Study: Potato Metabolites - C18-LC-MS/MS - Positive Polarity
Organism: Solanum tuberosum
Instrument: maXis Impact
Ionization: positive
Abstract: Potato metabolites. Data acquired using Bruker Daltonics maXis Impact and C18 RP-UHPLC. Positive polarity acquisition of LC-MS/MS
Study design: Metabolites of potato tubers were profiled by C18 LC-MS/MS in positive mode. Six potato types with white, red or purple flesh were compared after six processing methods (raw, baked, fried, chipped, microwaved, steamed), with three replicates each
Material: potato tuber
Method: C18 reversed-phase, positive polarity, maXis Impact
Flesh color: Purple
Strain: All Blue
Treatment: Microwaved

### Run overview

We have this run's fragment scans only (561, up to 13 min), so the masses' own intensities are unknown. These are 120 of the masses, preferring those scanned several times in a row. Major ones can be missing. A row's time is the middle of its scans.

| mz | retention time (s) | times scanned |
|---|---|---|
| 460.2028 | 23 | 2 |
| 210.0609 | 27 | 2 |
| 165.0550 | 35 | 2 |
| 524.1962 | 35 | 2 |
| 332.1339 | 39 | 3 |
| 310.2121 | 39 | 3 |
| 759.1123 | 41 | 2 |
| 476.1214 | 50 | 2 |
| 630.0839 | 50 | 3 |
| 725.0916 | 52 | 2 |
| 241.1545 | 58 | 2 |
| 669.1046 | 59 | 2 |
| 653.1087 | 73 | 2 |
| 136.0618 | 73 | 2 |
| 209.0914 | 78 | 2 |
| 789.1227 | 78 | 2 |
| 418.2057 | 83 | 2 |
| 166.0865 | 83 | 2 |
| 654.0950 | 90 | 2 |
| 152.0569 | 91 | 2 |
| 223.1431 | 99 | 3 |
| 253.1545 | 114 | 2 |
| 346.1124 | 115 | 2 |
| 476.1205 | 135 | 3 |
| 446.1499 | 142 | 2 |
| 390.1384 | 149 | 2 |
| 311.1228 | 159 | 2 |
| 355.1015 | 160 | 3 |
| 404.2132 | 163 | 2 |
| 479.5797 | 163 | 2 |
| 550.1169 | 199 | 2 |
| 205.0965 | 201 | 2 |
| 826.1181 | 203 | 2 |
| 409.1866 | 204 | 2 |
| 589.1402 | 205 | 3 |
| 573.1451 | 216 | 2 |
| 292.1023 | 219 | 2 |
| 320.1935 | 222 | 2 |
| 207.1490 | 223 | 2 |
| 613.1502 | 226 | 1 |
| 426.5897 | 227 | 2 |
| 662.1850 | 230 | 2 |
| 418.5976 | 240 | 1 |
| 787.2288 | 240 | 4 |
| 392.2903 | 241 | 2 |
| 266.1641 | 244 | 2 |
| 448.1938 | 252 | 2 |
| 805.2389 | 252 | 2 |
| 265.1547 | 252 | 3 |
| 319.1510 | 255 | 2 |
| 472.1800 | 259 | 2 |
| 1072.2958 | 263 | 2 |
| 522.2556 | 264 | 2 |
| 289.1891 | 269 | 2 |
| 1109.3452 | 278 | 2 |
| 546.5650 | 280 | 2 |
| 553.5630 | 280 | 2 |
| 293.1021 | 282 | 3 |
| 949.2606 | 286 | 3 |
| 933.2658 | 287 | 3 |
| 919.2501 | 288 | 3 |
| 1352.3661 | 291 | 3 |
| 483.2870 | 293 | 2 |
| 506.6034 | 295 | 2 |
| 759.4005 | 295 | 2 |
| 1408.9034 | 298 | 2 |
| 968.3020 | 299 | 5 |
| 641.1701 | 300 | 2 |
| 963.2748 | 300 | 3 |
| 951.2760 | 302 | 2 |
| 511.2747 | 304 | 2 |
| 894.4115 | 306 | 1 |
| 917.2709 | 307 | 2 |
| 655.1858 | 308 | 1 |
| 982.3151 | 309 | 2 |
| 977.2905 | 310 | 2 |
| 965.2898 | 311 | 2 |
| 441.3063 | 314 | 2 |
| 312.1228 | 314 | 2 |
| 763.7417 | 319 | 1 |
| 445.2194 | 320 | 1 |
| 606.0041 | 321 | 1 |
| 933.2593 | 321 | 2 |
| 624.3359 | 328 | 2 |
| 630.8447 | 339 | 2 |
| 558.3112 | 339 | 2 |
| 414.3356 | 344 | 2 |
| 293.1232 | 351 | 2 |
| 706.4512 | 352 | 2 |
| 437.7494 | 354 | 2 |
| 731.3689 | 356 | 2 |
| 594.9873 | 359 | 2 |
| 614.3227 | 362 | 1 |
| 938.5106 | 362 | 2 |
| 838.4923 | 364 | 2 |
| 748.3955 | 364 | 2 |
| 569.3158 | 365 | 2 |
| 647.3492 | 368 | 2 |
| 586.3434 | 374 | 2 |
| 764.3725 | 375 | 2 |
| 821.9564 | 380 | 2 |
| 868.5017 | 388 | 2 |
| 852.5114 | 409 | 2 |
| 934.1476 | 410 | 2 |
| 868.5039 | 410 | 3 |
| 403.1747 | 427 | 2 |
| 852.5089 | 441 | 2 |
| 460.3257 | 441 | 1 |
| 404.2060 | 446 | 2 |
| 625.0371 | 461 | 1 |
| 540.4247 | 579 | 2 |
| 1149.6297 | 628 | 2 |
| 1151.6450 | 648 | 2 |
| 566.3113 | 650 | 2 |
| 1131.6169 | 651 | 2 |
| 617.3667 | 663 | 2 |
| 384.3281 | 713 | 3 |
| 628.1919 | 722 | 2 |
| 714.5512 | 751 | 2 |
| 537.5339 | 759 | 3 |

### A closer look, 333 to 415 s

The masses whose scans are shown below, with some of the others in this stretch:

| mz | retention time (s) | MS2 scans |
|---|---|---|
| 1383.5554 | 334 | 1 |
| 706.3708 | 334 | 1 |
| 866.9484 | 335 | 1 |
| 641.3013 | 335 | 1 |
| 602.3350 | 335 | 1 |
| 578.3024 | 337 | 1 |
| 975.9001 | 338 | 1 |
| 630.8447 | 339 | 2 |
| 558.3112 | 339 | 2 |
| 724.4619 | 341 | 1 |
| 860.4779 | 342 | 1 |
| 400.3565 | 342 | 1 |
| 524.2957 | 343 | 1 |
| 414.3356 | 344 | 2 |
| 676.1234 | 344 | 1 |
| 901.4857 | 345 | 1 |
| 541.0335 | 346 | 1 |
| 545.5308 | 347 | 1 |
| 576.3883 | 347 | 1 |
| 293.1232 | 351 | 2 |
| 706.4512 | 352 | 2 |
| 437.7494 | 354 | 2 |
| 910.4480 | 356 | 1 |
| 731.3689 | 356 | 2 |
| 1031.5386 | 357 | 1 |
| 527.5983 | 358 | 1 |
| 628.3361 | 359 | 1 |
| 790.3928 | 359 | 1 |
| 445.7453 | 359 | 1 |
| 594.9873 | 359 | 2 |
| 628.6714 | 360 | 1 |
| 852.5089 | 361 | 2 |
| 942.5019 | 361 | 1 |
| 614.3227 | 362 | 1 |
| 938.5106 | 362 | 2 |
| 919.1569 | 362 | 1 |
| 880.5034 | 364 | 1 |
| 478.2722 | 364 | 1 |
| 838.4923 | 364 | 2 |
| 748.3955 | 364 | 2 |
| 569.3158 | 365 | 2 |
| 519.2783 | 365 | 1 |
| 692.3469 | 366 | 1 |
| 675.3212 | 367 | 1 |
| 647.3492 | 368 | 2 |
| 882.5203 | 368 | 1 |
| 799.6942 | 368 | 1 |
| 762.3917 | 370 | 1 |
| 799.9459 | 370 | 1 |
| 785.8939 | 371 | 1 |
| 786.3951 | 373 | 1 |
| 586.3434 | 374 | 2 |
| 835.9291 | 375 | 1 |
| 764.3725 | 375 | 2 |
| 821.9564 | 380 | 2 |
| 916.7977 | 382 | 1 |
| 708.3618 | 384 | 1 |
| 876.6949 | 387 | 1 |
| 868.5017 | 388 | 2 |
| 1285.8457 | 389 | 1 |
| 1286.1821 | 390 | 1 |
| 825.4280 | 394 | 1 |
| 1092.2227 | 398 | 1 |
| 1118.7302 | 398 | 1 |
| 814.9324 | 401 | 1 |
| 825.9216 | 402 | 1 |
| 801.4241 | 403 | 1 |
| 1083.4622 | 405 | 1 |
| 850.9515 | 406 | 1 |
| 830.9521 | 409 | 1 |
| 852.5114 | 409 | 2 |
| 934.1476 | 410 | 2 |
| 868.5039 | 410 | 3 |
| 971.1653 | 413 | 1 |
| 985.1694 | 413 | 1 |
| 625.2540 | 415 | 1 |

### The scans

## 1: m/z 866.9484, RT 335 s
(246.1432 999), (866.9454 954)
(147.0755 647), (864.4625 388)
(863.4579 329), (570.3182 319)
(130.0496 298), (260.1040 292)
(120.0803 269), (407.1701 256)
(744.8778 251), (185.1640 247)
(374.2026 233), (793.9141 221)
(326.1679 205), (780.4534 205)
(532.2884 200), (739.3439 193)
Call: By mass alone: 147.0755 C5H11N2O3+, 130.0496 C5H8NO3+, 120.0803 C8H10N+. Often a marker: 120.0803 (phenylalanine immonium); isomers are possible.

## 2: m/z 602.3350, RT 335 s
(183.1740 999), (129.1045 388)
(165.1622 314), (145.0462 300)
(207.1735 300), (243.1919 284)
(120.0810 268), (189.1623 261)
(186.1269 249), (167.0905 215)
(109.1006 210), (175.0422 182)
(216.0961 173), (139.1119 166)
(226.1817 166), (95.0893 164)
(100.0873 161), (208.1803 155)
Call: By mass alone: 120.0810 C8H10N+, 109.1006 C8H13+. Often a marker: 120.0810 (phenylalanine immonium); isomers are possible.

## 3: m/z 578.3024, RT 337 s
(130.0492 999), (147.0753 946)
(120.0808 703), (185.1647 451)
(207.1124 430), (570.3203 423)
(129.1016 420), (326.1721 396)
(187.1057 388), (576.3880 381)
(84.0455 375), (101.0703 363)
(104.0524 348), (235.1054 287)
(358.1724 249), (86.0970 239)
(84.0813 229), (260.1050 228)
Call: By mass alone: 147.0753 C5H11N2O3+, 120.0808 C8H10N+, 101.0703 C4H9N2O+, 86.0970 C5H12N+, 84.0813 C5H10N+, 84.0455 C4H6NO+. Often a marker: 120.0808 (phenylalanine immonium), 86.0970 (leucine or isoleucine immonium), 84.0813 (lysine or pipecolate immonium); isomers are possible.

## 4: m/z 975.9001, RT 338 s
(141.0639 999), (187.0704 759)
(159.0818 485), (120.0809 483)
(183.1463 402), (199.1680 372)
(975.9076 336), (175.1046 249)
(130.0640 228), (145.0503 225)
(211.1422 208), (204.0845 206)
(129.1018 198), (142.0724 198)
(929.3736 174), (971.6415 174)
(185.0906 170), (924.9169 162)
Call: By mass alone: 120.0809 C8H10N+. Often a marker: 120.0809 (phenylalanine immonium); isomers are possible.

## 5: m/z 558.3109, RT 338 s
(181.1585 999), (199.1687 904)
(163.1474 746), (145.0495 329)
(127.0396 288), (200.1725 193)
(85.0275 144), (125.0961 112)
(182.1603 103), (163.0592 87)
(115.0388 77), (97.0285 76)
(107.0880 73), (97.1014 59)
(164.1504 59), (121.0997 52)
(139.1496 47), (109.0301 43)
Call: Likely formula C24H44O13 ([M+NH4]+, ion C24H48NO13+). Estimated probability 0.96.
Annotated peaks: 85.0275 C4H5O2+ | 97.0285 C5H5O2+ | 97.1014 C7H13+ | 115.0388 C5H7O3+ | 125.0961 C8H13O+ | 127.0396 C6H7O3+ | 145.0495 C6H9O4+ | 163.0592 C6H11O5+ | 163.1474 C12H19+ | 181.1585 C12H21O+ | 199.1687 C12H23O2+

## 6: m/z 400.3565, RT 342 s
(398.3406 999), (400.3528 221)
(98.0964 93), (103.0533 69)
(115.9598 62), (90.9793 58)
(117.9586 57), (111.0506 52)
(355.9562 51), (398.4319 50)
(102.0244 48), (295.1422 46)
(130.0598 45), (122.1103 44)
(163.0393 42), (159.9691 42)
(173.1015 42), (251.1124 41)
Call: Ion formula probably C27H46NO+.

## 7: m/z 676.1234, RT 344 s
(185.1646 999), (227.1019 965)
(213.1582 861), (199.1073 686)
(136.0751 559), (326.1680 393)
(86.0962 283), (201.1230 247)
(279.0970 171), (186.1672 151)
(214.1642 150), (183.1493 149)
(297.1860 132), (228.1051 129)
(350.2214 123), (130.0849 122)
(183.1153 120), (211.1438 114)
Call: By mass alone: 86.0962 C5H12N+. Often a marker: 86.0962 (leucine or isoleucine immonium); isomers are possible.

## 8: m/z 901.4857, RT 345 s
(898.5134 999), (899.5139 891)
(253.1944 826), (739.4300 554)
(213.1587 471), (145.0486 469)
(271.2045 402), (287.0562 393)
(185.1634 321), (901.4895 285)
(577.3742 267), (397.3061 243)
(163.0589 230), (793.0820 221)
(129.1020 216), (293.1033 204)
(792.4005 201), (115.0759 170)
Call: Neutral losses: C6H10O5 to 739.4300. By mass alone: 115.0759 C6H11O2+.

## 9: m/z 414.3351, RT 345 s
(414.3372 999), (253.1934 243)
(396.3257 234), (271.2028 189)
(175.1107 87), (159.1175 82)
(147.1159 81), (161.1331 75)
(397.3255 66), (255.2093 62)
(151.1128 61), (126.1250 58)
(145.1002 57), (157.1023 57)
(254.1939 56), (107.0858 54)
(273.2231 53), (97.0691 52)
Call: [M+H]+ of C27H43NO2; best candidate, uncertain: Solasodine, CC1CCC2(NC1)OC1CC3C4CC=C5CC(O)CCC5(C)C4CCC3(C)C1C2C. Estimated probability 0.68. Class: Steroids and steroid derivatives.
Annotated peaks: 107.0858 C8H11+ | 145.1002 C11H13+ | 147.1159 C11H15+ | 151.1128 C10H15O+ | 157.1023 C12H13+ | 159.1175 C12H15+ | 161.1331 C12H17+ | 175.1107 C12H15O+ | 253.1934 C19H25+ | 255.2093 C19H27+ | 273.2231 C19H29O+ | 396.3257 C27H42NO+ loss of H2O | 414.3372 C27H44NO2+ precursor
Candidates for C27H43NO2 [M+H]+, with the chance of each: Solasodine, CC1CCC2(NC1)OC1CC3C4CC=C5CC(O)CCC5(C)C4CCC3(C)C1C2C, p=0.68 | CC1=C(CCC(C)CN)OC2CC3C4CC=C5CC(O)CCC5(C)C4CCC3(C)C12, p=0.05 | CC1CCC2(NC1)OC1CC3C4CC=C5CC(O)CCC5(C)C4CCC3C1(C)C2C, p=0.03 | CC1CCC2(NC1)OC1CC3C4CCC5CCC=C(O)C5(C)C4CCC3(C)C1C2C, p=0.03 | something else, p=0.21

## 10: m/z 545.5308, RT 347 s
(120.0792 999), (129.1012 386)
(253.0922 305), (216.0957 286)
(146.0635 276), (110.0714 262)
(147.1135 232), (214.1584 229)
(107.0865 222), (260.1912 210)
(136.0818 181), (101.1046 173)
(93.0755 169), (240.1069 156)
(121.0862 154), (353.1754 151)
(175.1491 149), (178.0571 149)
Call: By mass alone: 121.0862 C5H13O3+, 107.0865 C8H11+.

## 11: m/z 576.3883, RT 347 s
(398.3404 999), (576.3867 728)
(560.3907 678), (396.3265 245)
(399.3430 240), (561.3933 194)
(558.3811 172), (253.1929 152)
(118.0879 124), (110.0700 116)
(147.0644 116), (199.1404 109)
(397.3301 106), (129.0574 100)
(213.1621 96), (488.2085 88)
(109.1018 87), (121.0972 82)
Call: Ion formula probably C33H54NO7+. Estimated probability 0.84. Class: Steroids and steroid derivatives.
Annotated peaks: 109.1018 C8H13+ | 147.0644 C6H11O4+ | 213.1621 C16H21+ | 253.1929 C19H25+ | 396.3265 C27H42NO+ | 398.3404 C27H44NO+ | 558.3811 C33H52NO6+ loss of H2O | 576.3867 C33H54NO7+ precursor
Candidates for C33H53NO7 [M+H]+, with the chance of each: 3beta-{O-glucopyranosyloxy}-22alphaN-spirosol-5-ene, CC1CCC2(NC1)OC1CC3C4CC=C5CC(OC6OC(CO)C(O)C(O)C6O)CCC5(C)C4CCC3(C)C1C2C, p=0.15 | something else, p=0.85

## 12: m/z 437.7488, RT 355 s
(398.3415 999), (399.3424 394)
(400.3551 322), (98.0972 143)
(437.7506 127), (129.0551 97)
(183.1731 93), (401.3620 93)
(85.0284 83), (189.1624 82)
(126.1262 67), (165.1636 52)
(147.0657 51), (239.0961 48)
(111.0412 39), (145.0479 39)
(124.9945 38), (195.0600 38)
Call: By mass alone: 165.1636 C12H21+, 129.0551 C6H9O3+, 98.0972 C6H12N+, 85.0284 C4H5O2+.

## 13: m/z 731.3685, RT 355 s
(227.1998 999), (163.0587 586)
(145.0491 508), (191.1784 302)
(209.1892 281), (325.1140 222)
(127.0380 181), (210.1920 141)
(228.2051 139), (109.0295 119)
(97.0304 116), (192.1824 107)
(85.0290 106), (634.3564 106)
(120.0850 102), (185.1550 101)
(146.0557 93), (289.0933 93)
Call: Likely formula C32H58O18 ([M+H]+, ion C32H59O18+). Estimated probability 0.94.
Annotated peaks: 85.0290 C4H5O2+ | 109.0295 C6H5O2+ | 127.0380 C6H7O3+ | 145.0491 C6H9O4+ | 191.1784 C14H23+ | 209.1892 C14H25O+ | 227.1998 C14H27O2+ | 289.0933 C12H17O8+ | 325.1140 C12H21O10+ | 634.3564 C31H54O13+•

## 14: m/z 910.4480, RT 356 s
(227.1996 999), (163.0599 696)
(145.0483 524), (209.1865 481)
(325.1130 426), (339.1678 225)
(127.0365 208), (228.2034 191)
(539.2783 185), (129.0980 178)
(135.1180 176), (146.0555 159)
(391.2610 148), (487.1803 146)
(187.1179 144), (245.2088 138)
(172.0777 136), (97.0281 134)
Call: Ion formula probably C42H72NO18S+. Estimated probability 0.53.
Annotated peaks: 97.0281 C5H5O2+ | 135.1180 C10H15+ | 145.0483 C6H9O4+ | 163.0599 C6H11O5+ | 172.0777 C8H14NOS+ | 227.1996 C14H27O2+ | 325.1130 C12H21O10+ | 339.1678 C17H25NO6+• | 391.2610 C27H35O2+

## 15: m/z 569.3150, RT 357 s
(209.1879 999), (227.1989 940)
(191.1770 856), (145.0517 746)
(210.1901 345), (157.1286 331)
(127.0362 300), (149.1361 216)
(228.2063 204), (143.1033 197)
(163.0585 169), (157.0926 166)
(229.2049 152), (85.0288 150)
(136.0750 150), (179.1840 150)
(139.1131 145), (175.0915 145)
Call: By mass alone: 85.0288 C4H5O2+.

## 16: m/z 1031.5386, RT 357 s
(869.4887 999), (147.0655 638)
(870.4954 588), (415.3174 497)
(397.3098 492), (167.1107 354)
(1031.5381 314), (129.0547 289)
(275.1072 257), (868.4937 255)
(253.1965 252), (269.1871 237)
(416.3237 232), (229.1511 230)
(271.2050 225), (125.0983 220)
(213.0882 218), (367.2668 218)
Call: Protodioscin, CC(CCC1(O)OC2CC3C4CC=C5CC(OC6OC(CO)C(OC7OC(C)C(O)C(O)C7O)C(O)C6OC6OC(C)C(O)C(O)C6O)CCC5(C)C4CCC3(C)C2C1C)COC1OC(CO)C(O)C(O)C1O or a close isomer (C51H84O22, [M+H-H2O]+). Estimated probability 0.95. Class: Steroids and steroid derivatives.
Annotated peaks: 129.0547 C6H9O3+ | 147.0655 C6H11O4+ | 253.1965 C19H25+ | 271.2050 C19H27O+ | 275.1072 C19H15O2+ | 367.2668 C18H39O7+ | 397.3098 C27H41O2+ | 415.3174 C27H43O3+ | 868.4937 C49H72O13+• | 869.4887 C45H73O16+ | 870.4954 C45H74O16+• | 1031.5381 C51H83O21+ precursor
Candidates, with the chance of each: Protodioscin, CC(CCC1(O)OC2CC3C4CC=C5CC(OC6OC(CO)C(OC7OC(C)C(O)C(O)C7O)C(O)C6OC6OC(C)C(O)C(O)C6O)CCC5(C)C4CCC3(C)C2C1C)COC1OC(CO)C(O)C(O)C1O as [M+H-H2O]+, p=0.28 | CC(CCC1(O)OC2CC3C4CC=C5CC(OC6OC(CO)C(OC7OC(C)C(O)C(O)C7OC7OC(C)C(O)C(O)C7O)C(O)C6O)CCC5(C)C4CCC3(C)C2C1C)COC1OC(CO)C(O)C(O)C1O as [M+H-H2O]+, p=0.13 | Pseudoprotodioscin, CC1=C(CCC(C)COC2OC(CO)C(O)C(O)C2O)OC2CC3C4CC=C5CC(OC6OC(CO)C(OC7OC(C)C(O)C(O)C7O)C(O)C6OC6OC(C)C(O)C(O)C6O)CCC5(C)C4CCC3(C)C12 as [M+H]+, p=0.04 | CC(CCC1(O)OC2CC3C4CC=C5CC(OC6OC(CO)C(O)C(OC7OC(C)C(O)C(O)C7O)C6OC6OC(C)C(O)C(O)C6O)CCC5(C)C4CCC3(C)C2C1C)COC1OC(CO)C(O)C(O)C1O as [M+H-H2O]+, p=0.04 | CC(CCC1OC2CC3C4CC=C5CC(OC6OC(CO)C(OC7OC(C)C(O)C(O)C7O)C(O)C6OC6OC(C)C(O)C(O)C6O)CCC5(C)C4CCC3(C)C2C1(C)O)COC1OC(CO)C(O)C(O)C1O as [M+H-H2O]+, p=0.04 | something else, p=0.47

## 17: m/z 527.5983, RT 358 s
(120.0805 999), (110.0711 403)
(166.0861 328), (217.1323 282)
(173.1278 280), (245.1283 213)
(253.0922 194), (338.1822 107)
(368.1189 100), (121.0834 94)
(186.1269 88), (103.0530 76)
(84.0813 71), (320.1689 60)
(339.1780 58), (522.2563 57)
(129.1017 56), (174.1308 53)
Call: By mass alone: 120.0805 C8H10N+, 84.0813 C5H10N+. Often a marker: 120.0805 (phenylalanine immonium); isomers are possible.

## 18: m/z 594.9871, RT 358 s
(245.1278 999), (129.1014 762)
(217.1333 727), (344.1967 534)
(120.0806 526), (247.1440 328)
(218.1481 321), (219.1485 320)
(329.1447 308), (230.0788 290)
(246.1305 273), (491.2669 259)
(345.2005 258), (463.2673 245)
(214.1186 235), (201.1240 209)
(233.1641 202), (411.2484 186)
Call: By mass alone: 120.0806 C8H10N+. Often a marker: 120.0806 (phenylalanine immonium); isomers are possible.

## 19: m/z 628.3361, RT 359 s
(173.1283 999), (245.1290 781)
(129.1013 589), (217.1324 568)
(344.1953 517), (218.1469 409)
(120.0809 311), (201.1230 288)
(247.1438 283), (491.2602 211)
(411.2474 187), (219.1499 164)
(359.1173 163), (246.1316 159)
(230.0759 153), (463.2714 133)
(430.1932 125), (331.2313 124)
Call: By mass alone: 120.0809 C8H10N+. Often a marker: 120.0809 (phenylalanine immonium); isomers are possible.

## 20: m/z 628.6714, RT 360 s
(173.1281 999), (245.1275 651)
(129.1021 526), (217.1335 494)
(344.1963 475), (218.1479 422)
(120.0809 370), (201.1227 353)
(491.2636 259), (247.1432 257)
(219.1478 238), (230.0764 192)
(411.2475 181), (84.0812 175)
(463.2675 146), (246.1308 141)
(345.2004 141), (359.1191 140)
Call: By mass alone: 120.0809 C8H10N+, 84.0812 C5H10N+. Often a marker: 120.0809 (phenylalanine immonium), 84.0812 (lysine or pipecolate immonium); isomers are possible.

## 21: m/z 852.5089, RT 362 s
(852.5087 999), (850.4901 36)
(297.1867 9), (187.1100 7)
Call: Ion formula probably C44H71N5NaO10+.

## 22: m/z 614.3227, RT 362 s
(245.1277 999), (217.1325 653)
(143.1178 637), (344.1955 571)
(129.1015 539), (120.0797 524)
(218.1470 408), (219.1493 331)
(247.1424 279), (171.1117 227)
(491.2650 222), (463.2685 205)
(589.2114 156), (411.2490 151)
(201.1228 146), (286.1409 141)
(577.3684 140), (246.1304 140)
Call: Unassigned.

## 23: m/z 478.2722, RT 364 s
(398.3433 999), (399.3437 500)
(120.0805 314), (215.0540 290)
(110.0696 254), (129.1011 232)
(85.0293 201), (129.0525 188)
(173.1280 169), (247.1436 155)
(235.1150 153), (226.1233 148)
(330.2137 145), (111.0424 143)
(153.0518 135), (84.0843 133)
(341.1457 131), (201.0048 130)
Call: By mass alone: 120.0805 C8H10N+, 85.0293 C4H5O2+. Often a marker: 120.0805 (phenylalanine immonium); isomers are possible.

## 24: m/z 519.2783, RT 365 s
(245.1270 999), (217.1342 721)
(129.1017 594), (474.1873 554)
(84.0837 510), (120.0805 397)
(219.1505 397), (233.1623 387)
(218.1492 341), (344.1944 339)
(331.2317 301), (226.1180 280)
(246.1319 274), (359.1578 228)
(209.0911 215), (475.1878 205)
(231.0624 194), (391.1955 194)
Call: By mass alone: 120.0805 C8H10N+. Often a marker: 120.0805 (phenylalanine immonium); isomers are possible.

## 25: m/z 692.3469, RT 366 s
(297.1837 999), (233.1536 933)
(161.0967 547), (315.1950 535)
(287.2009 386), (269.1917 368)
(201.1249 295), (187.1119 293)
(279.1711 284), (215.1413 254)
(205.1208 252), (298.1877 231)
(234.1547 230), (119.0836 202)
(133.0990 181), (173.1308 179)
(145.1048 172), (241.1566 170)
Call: Likely formula C32H50O15 ([M+NH4]+, ion C32H54NO15+). Estimated probability 0.95. Class: Prenol lipids.
Annotated peaks: 161.0967 C11H13O+ | 187.1119 C13H15O+ | 205.1208 C13H17O2+ | 215.1413 C15H19O+ | 233.1536 C15H21O2+ | 269.1917 C19H25O+ | 287.2009 C19H27O2+ | 297.1837 C20H25O2+ | 315.1950 C20H27O3+

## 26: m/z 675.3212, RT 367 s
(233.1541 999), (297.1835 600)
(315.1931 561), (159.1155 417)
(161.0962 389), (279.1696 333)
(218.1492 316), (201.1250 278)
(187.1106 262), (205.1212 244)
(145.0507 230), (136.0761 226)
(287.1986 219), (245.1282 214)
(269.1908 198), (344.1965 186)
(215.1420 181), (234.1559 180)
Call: Appears at about the same time as scan 25, and the two masses fit one molecule, C32H50O15, as [M+NH4]+ there and [M+H]+ here. That would make the ion C32H51O15+.
Annotated peaks: 145.0507 C6H9O4+ | 159.1155 C12H15+ | 161.0962 C11H13O+ | 187.1106 C13H15O+ | 205.1212 C13H17O2+ | 215.1420 C15H19O+ | 233.1541 C15H21O2+ | 269.1908 C19H25O+ | 287.1986 C19H27O2+ | 297.1835 C20H25O2+ | 315.1931 C20H27O3+ | 344.1965 C21H28O4+•

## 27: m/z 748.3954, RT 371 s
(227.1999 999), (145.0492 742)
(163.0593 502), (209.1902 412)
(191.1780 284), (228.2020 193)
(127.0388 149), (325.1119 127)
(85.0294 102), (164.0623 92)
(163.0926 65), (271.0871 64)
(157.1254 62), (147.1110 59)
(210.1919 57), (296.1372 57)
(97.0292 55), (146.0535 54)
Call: Likely formula C32H58O18 ([M+NH4]+, ion C32H62NO18+). Estimated probability 0.95.
Annotated peaks: 85.0294 C4H5O2+ | 97.0292 C5H5O2+ | 127.0388 C6H7O3+ | 145.0492 C6H9O4+ | 163.0593 C6H11O5+ | 191.1780 C14H23+ | 209.1902 C14H25O+ | 227.1999 C14H27O2+ | 325.1119 C12H21O10+

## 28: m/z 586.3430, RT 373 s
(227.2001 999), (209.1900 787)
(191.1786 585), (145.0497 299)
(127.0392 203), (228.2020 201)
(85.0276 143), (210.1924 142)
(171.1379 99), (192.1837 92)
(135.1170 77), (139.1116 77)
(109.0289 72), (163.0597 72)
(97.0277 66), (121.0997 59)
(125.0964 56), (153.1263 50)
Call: Likely formula C26H48O13 ([M+NH4]+, ion C26H52NO13+). Estimated probability 0.98.
Annotated peaks: 85.0276 C4H5O2+ | 97.0277 C5H5O2+ | 109.0289 C6H5O2+ | 125.0964 C8H13O+ | 127.0392 C6H7O3+ | 135.1170 C10H15+ | 139.1116 C9H15O+ | 145.0497 C6H9O4+ | 153.1263 C10H17O+ | 163.0597 C6H11O5+ | 171.1379 C10H19O2+ | 191.1786 C14H23+ | 209.1900 C14H25O+ | 227.2001 C14H27O2+

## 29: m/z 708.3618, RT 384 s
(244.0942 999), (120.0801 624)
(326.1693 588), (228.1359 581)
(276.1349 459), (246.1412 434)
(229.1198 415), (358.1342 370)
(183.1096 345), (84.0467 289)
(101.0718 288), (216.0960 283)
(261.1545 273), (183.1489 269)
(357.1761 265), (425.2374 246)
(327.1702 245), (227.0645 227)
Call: By mass alone: 101.0718 C4H9N2O+.

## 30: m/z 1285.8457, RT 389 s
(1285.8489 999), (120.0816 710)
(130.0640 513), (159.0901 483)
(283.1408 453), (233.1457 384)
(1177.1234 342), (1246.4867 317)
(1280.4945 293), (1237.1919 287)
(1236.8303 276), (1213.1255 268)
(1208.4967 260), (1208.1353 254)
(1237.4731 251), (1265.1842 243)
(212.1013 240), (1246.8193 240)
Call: By mass alone: 120.0816 C8H10N+. Often a marker: 120.0816 (phenylalanine immonium); isomers are possible.

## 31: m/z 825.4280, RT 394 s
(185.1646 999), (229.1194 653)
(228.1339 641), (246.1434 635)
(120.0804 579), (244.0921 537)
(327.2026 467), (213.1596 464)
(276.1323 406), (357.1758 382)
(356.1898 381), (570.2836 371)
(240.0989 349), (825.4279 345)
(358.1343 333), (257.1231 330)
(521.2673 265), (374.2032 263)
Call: By mass alone: 120.0804 C8H10N+. Often a marker: 120.0804 (phenylalanine immonium); isomers are possible.

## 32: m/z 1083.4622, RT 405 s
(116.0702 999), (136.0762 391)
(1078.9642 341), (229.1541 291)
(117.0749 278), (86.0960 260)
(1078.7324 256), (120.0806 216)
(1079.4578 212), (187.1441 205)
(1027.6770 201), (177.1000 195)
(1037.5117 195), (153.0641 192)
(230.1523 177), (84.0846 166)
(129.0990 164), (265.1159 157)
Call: By mass alone: 136.0762 C8H10NO+, 120.0806 C8H10N+, 116.0702 C5H10NO2+, 86.0960 C5H12N+. Often a marker: 136.0762 (tyrosine immonium), 120.0806 (phenylalanine immonium), 86.0960 (leucine or isoleucine immonium); isomers are possible.

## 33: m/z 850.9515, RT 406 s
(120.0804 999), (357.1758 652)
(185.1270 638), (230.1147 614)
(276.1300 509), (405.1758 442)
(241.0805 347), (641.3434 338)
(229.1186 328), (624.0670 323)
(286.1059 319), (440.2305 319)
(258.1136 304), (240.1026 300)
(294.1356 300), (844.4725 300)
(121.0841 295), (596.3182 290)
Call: By mass alone: 120.0804 C8H10N+. Often a marker: 120.0804 (phenylalanine immonium); isomers are possible.

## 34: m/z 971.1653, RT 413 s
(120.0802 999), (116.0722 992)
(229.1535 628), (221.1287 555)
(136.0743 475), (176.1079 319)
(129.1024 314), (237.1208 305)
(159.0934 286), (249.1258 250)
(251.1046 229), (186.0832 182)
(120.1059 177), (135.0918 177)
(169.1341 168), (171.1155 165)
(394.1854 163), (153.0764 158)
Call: By mass alone: 169.1341 C9H17N2O+, 120.0802 C8H10N+. Often a marker: 120.0802 (phenylalanine immonium); isomers are possible.

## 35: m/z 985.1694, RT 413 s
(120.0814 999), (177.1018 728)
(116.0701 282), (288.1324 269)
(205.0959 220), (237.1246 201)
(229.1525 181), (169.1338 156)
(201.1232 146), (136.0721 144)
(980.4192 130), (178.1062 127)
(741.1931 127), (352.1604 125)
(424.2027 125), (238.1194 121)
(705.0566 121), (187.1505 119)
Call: By mass alone: 120.0814 C8H10N+, 116.0701 C5H10NO2+. Often a marker: 120.0814 (phenylalanine immonium); isomers are possible.

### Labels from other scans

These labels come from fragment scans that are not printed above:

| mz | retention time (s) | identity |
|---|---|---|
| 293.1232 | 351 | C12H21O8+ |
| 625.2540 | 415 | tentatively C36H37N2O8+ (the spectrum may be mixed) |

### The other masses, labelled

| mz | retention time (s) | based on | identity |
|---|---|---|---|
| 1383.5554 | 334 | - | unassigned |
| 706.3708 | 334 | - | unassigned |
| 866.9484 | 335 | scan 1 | unassigned |
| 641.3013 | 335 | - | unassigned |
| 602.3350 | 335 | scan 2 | unassigned |
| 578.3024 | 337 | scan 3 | unassigned |
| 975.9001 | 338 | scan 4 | unassigned |
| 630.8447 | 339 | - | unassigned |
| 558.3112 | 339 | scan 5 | probably C24H44O13 [M+NH4]+ |
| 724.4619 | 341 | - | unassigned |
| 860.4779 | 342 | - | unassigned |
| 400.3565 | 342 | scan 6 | tentatively C27H46NO+ |
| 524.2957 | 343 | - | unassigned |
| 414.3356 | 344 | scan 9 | tentatively Solasodine, C27H43NO2 [M+H]+ |
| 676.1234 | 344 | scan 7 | unassigned |
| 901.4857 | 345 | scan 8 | unassigned |
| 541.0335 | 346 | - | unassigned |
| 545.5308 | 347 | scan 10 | unassigned |
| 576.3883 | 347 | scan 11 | tentatively C33H54NO7+ |
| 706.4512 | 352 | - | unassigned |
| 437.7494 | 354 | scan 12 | unassigned |
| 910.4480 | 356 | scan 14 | tentatively C42H72NO18S+ |
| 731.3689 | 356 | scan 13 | probably C32H58O18 [M+H]+ |
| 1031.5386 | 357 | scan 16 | Protodioscin or an isomer, C51H84O22 [M+H-H2O]+ |
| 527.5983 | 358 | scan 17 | unassigned |
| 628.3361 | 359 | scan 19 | unassigned |
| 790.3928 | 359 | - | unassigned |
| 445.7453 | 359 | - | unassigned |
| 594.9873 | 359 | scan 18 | unassigned |
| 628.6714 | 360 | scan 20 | unassigned |
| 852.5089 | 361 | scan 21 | tentatively C44H71N5NaO10+ |
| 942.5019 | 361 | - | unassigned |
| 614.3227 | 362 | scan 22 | unassigned |
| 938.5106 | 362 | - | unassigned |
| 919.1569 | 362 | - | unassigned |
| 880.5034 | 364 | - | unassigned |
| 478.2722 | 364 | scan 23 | unassigned |
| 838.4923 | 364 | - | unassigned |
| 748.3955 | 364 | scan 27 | probably C32H58O18 [M+NH4]+ |
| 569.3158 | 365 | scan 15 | unassigned |
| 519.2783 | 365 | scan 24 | unassigned |
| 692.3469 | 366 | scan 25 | probably C32H50O15 [M+NH4]+ |
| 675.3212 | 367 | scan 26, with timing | probably [M+H]+ of the molecule that gives 692.3469 (C32H50O15) |
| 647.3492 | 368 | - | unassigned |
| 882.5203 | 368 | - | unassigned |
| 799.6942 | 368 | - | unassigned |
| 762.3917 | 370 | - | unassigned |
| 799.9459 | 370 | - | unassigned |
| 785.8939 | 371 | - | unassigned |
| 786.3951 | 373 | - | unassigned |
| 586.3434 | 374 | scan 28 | probably C26H48O13 [M+NH4]+ |
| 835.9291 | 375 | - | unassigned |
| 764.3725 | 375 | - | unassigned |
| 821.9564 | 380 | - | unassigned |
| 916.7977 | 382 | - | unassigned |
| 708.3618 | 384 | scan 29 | unassigned |
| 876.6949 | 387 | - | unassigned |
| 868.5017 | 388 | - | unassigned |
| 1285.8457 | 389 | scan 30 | unassigned |
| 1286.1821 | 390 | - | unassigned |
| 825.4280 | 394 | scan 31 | unassigned |
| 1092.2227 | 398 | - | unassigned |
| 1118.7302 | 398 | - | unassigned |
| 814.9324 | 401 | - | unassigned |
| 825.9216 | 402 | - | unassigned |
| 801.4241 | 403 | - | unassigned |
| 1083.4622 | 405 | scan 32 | unassigned |
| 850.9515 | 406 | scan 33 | unassigned |
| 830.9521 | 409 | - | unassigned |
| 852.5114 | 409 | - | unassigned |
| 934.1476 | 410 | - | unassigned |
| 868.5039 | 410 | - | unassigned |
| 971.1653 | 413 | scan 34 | unassigned |
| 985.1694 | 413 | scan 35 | unassigned |

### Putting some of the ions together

- At 366 s, 2 masses probably come from one molecule, C32H50O15: 692.3469 [M+NH4]+ and 675.3212 [M+H]+.